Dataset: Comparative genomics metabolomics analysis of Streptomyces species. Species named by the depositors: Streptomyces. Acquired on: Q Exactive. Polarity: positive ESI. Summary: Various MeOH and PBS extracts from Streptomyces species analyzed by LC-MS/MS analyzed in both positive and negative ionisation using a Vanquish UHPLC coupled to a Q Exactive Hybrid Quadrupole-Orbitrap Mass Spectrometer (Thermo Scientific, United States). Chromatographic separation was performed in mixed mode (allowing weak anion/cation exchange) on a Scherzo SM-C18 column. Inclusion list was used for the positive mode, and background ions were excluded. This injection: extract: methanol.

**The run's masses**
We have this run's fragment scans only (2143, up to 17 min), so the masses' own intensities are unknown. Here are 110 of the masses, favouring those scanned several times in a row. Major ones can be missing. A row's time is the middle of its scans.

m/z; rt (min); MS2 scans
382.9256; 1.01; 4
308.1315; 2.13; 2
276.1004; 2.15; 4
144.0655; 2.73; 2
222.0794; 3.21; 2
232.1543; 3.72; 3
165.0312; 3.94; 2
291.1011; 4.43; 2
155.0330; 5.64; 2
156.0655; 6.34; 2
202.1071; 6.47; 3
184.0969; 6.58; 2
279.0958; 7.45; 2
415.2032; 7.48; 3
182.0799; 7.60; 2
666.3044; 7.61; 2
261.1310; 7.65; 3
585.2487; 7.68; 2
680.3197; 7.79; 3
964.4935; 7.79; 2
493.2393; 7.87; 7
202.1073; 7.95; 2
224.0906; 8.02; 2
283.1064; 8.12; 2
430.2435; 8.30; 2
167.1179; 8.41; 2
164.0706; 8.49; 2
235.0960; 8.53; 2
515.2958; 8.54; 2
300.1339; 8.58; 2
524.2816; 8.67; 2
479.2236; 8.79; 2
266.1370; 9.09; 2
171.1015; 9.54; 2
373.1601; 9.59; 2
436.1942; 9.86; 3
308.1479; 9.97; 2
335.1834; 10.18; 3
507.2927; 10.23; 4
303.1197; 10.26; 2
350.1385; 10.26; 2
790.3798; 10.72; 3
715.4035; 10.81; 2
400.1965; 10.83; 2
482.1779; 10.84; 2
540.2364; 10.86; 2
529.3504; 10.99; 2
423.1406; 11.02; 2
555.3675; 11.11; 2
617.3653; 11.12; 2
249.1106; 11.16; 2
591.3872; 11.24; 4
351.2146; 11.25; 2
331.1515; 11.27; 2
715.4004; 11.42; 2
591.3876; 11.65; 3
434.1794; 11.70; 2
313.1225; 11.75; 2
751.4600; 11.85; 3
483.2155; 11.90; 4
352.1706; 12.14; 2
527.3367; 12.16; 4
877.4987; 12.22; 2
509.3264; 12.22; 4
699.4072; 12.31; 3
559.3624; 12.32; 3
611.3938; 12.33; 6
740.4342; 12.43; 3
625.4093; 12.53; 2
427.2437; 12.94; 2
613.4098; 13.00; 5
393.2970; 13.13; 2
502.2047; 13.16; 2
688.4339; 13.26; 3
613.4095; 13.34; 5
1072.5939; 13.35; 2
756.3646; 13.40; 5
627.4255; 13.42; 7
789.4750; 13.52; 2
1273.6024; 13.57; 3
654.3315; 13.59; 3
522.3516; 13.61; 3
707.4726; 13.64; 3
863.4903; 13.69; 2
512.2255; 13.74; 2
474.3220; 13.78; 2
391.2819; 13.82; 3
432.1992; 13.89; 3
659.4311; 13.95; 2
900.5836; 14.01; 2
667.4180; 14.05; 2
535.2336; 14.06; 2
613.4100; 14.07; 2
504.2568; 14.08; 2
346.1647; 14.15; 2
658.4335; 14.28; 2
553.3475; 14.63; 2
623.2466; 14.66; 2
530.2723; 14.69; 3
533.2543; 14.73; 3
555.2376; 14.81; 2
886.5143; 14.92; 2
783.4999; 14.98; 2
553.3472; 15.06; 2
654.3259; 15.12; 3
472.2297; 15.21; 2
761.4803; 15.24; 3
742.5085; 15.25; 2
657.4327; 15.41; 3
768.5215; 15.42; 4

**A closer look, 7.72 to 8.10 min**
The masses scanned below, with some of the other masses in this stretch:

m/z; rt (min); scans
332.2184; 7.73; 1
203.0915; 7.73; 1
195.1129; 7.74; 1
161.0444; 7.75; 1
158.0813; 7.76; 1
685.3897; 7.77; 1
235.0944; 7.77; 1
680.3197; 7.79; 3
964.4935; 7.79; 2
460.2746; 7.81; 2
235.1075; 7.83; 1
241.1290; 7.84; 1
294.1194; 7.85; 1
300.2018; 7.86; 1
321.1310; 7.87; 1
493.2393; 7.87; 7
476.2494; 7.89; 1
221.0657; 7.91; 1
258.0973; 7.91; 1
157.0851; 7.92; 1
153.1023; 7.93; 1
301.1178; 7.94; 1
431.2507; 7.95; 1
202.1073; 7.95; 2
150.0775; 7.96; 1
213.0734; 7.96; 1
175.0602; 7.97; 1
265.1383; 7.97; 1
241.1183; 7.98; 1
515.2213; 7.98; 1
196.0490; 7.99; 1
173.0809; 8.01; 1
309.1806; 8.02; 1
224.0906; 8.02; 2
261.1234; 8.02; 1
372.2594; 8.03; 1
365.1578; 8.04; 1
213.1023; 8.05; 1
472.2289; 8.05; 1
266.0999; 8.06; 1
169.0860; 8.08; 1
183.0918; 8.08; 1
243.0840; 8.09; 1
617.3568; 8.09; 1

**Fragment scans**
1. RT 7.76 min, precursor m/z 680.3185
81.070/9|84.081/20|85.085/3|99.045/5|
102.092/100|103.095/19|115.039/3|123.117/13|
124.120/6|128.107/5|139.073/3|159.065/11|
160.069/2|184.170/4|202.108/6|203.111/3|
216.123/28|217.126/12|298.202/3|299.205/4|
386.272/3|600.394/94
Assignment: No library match. No formula scored well. By mass alone: 128.107 C7H14NO+, 123.117 C9H15+, 102.092 C5H12NO+, 84.081 C5H10N+, 81.070 C6H9+. Possible markers: 84.081 (lysine or pipecolate immonium).

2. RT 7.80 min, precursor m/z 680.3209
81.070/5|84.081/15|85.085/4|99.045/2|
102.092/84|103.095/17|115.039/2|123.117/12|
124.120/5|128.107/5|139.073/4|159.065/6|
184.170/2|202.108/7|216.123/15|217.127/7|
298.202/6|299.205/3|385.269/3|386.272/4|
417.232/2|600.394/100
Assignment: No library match. No formula scored well. By mass alone: 123.117 C9H15+, 102.092 C5H12NO+, 84.081 C5H10N+, 81.070 C6H9+. Possible markers: 84.081 (lysine or pipecolate immonium).

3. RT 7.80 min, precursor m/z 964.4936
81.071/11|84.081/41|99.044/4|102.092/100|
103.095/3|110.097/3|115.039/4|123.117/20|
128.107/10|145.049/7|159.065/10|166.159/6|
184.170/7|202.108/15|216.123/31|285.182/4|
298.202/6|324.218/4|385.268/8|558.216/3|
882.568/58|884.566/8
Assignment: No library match. No formula scored well. By mass alone: 128.107 C7H14NO+, 123.117 C9H15+, 102.092 C5H12NO+, 84.081 C5H10N+, 81.071 C6H9+. Possible markers: 84.081 (lysine or pipecolate immonium).

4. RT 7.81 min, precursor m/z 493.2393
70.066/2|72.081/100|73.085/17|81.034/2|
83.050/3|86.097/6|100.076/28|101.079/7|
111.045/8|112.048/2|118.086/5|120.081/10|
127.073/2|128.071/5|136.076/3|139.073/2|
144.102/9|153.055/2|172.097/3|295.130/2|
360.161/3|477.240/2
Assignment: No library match. Formula candidates: C21H37N2O11+, score 0.27. By mass alone: 144.102 C7H14NO2+, 120.081 C8H10N+, 111.045 C6H7O2+, 100.076 C5H10NO+, 86.097 C5H12N+, 72.081 C4H10N+.

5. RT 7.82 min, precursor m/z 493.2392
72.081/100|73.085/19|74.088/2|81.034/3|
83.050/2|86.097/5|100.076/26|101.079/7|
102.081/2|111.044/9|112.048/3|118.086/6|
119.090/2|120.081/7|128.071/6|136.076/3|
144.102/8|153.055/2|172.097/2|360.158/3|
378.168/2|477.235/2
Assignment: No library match. Formula candidates: C21H37N2O11+, score 0.17. By mass alone: 144.102 C7H14NO2+, 128.071 C6H10NO2+, 120.081 C8H10N+, 118.086 C5H12NO2+, 111.044 C6H7O2+, 100.076 C5H10NO+, 72.081 C4H10N+.

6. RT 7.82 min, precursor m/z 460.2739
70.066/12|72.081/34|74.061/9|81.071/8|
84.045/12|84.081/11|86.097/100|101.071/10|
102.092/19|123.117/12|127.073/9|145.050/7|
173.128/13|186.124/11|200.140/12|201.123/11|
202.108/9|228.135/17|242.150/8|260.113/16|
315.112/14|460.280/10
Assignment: Best ion formula, uncertain: C19H42NO11+. The call may need more than this one scan. Confidence 0.63.
Fragment ions:
81.071 C6H9+
123.117 C9H15+
145.050 C6H9O4+
202.108 C9H16NO4+
460.280 C19H42NO11+ precursor

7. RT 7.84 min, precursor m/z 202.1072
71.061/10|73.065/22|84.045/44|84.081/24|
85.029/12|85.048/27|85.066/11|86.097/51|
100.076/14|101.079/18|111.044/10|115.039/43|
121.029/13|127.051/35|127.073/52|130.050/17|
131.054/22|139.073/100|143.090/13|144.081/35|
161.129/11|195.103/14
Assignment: Best ion formula, uncertain: C9H16NO4+. The call may need more than this one scan. Much of the strong signal is not assigned to this ion.

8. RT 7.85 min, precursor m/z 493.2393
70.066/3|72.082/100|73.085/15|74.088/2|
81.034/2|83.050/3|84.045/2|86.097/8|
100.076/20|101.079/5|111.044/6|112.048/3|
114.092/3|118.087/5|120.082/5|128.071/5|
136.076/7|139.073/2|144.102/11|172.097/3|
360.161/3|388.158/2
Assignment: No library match. Formula candidates: C21H37N2O11+, score 0.38. By mass alone: 144.102 C7H14NO2+, 136.076 C8H10NO+, 120.082 C8H10N+, 111.044 C6H7O2+, 100.076 C5H10NO+, 86.097 C5H12N+, 72.082 C4H10N+.

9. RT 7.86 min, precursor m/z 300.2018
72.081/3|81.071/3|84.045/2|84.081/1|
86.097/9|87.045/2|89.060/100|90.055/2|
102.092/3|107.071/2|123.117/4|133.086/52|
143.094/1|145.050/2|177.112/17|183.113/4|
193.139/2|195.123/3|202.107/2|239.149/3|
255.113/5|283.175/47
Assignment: [M+NH4]+ of C12H26O7: Hexaethylene glycol, OCCOCCOCCOCCOCCOCCO. Confidence 0.93.
Ranked candidates for C12H26O7 [M+NH4]+:
Hexaethylene glycol, OCCOCCOCCOCCOCCOCCO 0.93
not listed 0.07
Fragment ions:
89.060 C4H9O2+ (piece *CCOCCO)
133.086 C6H13O3+ (piece *CCOCCOCCO)
283.175 C12H27O7+ (NH3 lost)

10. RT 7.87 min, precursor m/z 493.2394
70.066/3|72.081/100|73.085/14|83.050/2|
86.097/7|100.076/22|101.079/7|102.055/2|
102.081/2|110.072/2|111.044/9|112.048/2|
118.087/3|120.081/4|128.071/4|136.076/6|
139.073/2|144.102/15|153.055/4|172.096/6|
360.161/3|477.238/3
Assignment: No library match. No formula scored well. By mass alone: 136.076 C8H10NO+, 111.044 C6H7O2+, 100.076 C5H10NO+, 86.097 C5H12N+, 72.081 C4H10N+.

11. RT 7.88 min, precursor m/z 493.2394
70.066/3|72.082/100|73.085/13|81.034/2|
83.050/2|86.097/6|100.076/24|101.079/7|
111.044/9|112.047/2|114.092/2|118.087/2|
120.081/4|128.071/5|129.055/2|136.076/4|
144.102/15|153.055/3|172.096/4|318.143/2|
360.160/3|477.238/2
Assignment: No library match. Formula candidates: C21H37N2O11+, score 0.35. By mass alone: 144.102 C7H14NO2+, 111.044 C6H7O2+, 100.076 C5H10NO+, 86.097 C5H12N+, 72.082 C4H10N+.

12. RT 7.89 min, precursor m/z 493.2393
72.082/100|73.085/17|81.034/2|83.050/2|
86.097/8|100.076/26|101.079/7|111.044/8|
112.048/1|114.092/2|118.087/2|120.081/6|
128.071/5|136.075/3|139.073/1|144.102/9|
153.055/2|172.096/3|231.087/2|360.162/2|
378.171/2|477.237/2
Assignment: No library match. Formula candidates: C21H37N2O11+, score 0.35. By mass alone: 144.102 C7H14NO2+, 128.071 C6H10NO2+, 120.081 C8H10N+, 111.044 C6H7O2+, 100.076 C5H10NO+, 86.097 C5H12N+, 72.082 C4H10N+.

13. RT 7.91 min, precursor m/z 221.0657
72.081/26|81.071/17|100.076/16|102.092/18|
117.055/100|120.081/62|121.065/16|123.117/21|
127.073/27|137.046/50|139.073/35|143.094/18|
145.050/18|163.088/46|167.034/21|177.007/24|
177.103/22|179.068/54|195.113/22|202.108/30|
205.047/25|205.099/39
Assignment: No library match. No formula scored well. Mass differences fit 3 H2O to 167.034. By mass alone: 137.046 C5H5N4O+, 117.055 C5H9O3+, 100.076 C5H10NO+, 81.071 C6H9+.

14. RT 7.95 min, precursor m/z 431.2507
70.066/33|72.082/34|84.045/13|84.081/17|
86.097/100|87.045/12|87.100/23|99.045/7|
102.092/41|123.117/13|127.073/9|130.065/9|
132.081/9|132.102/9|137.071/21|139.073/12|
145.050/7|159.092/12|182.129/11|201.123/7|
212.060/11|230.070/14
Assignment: Ion C19H35N4O7+, likely [M+H]+ of C19H34N4O7; structure open. This scan alone may not settle the call. Confidence 0.83.
Fragment ions:
70.066 C4H8N+
72.082 C4H10N+
84.045 C4H6NO+
84.081 C5H10N+
86.097 C5H12N+
87.045 C4H7O2+
99.045 C5H7O2+
102.092 C5H12NO+
123.117 C9H15+
130.065 C9H8N+
132.081 C9H10N+
132.102 C6H14NO2+
137.071 C7H9N2O+
159.092 C10H11N2+
182.129 C9H16N3O+
201.123 C9H17N2O3+
230.070 C12H10N2O3+•

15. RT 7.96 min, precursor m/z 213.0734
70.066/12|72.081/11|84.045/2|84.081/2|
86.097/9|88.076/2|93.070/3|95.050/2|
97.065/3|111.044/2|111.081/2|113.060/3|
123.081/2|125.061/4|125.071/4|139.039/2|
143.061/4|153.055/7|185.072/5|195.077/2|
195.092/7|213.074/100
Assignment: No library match. Formula candidates: C6H17N2O2S2+, score 0.19. By mass alone: 143.061 C9H7N2+, 139.039 C7H7O3+, 113.060 C6H9O2+, 111.081 C7H11O+, 97.065 C6H9O+, 84.045 C4H6NO+, 70.066 C4H8N+. Possible markers: 84.045 (glutamate or glutamine fragment), 70.066 (proline immonium).

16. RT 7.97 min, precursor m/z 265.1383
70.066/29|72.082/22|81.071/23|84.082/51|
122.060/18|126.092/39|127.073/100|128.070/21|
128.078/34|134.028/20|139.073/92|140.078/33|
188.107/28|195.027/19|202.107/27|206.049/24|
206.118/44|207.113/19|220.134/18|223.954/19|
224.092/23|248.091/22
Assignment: Best ion formula, uncertain: C7H13N12+. The call may need more than this one scan. Much of the strong signal is not assigned to this ion.

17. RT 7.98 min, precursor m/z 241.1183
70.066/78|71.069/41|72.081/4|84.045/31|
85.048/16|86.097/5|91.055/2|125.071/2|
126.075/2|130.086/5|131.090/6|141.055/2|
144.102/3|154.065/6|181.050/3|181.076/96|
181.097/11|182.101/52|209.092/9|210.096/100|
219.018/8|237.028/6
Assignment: Ion formula C11H17N2O4+; adduct and structure open. This scan alone may not settle the call. Much of the strong signal is not assigned to this ion.

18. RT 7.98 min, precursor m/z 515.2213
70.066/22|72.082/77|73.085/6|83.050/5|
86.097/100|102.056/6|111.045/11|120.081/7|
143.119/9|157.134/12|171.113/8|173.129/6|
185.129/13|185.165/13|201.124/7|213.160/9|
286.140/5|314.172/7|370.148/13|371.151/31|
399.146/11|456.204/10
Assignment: Best ion formula, uncertain: C27H35N2O6S+. Confidence 0.61.
Ranked candidates for C27H34N2O6S [M+H]+:
CCCN(C)CC1Oc2cc(C#Cc3cccc(OC)c3)ccc2S(=O)(=O)N(C(C)C(=O)O)CC1C (in silico) 0.11
not listed 0.89
Fragment ions:
70.066 C4H8N+
72.082 C4H10N+
83.050 C5H7O+
86.097 C5H12N+
102.056 C4H8NO2+
111.045 C6H7O2+
120.081 C8H10N+
143.119 C7H15N2O+
157.134 C8H17N2O+
171.113 C8H15N2O2+
173.129 C8H17N2O2+
185.129 C9H17N2O2+
185.165 C10H21N2O+
201.124 C9H17N2O3+
213.160 C11H21N2O2+
370.148 C21H24NO3S+ (C6H11NO3 lost)
371.151 C24H21NO3+•

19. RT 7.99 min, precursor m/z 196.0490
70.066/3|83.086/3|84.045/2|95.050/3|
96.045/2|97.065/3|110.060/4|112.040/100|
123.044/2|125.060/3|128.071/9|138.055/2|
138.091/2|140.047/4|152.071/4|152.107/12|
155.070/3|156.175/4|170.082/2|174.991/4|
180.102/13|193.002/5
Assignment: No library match. No formula scored well.

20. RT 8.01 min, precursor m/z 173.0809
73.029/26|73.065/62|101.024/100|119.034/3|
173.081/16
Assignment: Ion formula C8H13O4+; adduct and structure open. Confidence 1.00.
Ranked candidates:
1,6-dioxecane-2,5-dione, O=C1CCC(=O)OCCCCO1 as [M+H]+ 0.08
4-(4-hydroxybutoxy)-4-oxobutanoic acid, O=C(O)CCC(=O)OCCCCO as [M+H-H2O]+ 0.05
not listed 0.87
Fragment ions:
73.029 C3H5O2+ (C5H8O2 lost)
73.065 C4H9O+ (C4H4O3 lost)
101.024 C4H5O3+ (C4H8O lost)
173.081 C8H13O4+ precursor

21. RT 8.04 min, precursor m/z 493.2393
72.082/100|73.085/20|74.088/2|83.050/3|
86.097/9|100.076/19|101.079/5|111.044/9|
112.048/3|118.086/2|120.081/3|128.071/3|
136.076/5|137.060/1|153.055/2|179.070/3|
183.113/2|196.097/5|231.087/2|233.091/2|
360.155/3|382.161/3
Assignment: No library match. Formula candidates: C21H37N2O11+, score 0.19. By mass alone: 136.076 C8H10NO+, 111.044 C6H7O2+, 100.076 C5H10NO+, 86.097 C5H12N+, 72.082 C4H10N+.

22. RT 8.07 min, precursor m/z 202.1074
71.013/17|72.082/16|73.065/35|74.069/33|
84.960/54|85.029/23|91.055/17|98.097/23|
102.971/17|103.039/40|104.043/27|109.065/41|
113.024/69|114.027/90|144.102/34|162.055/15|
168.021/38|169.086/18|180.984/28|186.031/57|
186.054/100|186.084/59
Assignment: Ion C9H16NO4+, likely [M+H]+ of C9H15NO4; structure open. Much of the strong signal is not assigned to this ion.

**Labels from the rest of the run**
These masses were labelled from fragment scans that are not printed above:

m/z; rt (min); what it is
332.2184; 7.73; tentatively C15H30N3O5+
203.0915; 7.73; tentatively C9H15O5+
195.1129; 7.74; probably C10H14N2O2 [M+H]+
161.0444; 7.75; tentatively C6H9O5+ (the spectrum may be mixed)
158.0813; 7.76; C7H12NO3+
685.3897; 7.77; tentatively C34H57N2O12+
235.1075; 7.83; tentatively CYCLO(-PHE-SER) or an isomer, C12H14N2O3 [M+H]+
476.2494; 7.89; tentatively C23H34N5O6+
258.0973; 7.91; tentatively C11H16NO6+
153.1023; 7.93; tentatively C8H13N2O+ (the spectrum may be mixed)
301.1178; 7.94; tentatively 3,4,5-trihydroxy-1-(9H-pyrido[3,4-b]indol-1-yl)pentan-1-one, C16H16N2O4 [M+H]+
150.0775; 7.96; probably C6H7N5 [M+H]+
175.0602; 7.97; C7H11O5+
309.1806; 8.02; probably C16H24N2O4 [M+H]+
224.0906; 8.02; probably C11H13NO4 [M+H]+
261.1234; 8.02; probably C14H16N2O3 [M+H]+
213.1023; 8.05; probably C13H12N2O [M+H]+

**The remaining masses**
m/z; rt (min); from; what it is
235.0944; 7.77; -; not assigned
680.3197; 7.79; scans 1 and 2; not assigned
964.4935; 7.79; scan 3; not assigned
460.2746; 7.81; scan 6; tentatively C19H42NO11+
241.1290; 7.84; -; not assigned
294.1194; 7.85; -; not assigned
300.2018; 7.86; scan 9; Hexaethylene glycol, C12H26O7 [M+NH4]+, usually a lab contaminant
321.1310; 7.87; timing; probably [M+K]+ of the molecule that gives 300.2018 (Hexaethylene glycol), usually a lab contaminant
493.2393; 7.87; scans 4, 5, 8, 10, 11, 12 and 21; not assigned
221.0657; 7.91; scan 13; not assigned
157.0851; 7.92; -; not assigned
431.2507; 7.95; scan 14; probably C19H34N4O7 [M+H]+
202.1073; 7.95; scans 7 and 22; probably C9H15NO4 [M+H]+ (the spectrum may be mixed)
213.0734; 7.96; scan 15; not assigned
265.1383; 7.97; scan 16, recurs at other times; tentatively C7H13N12+ (the spectrum may be mixed) (perhaps background, or a peak's tail)
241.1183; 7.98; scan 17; probably C11H17N2O4+ (the spectrum may be mixed)
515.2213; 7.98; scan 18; tentatively C27H35N2O6S+
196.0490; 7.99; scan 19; not assigned
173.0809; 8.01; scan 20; C8H13O4+
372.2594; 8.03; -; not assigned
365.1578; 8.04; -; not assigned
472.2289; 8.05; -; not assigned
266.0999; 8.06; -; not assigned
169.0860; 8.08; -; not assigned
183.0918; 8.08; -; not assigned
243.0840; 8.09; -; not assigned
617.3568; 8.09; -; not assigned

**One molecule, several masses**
- At 7.86 min, 2 masses probably come from one molecule, Hexaethylene glycol (C12H26O7), usually a lab contaminant: 300.2018 [M+NH4]+ and 321.1310 [M+K]+.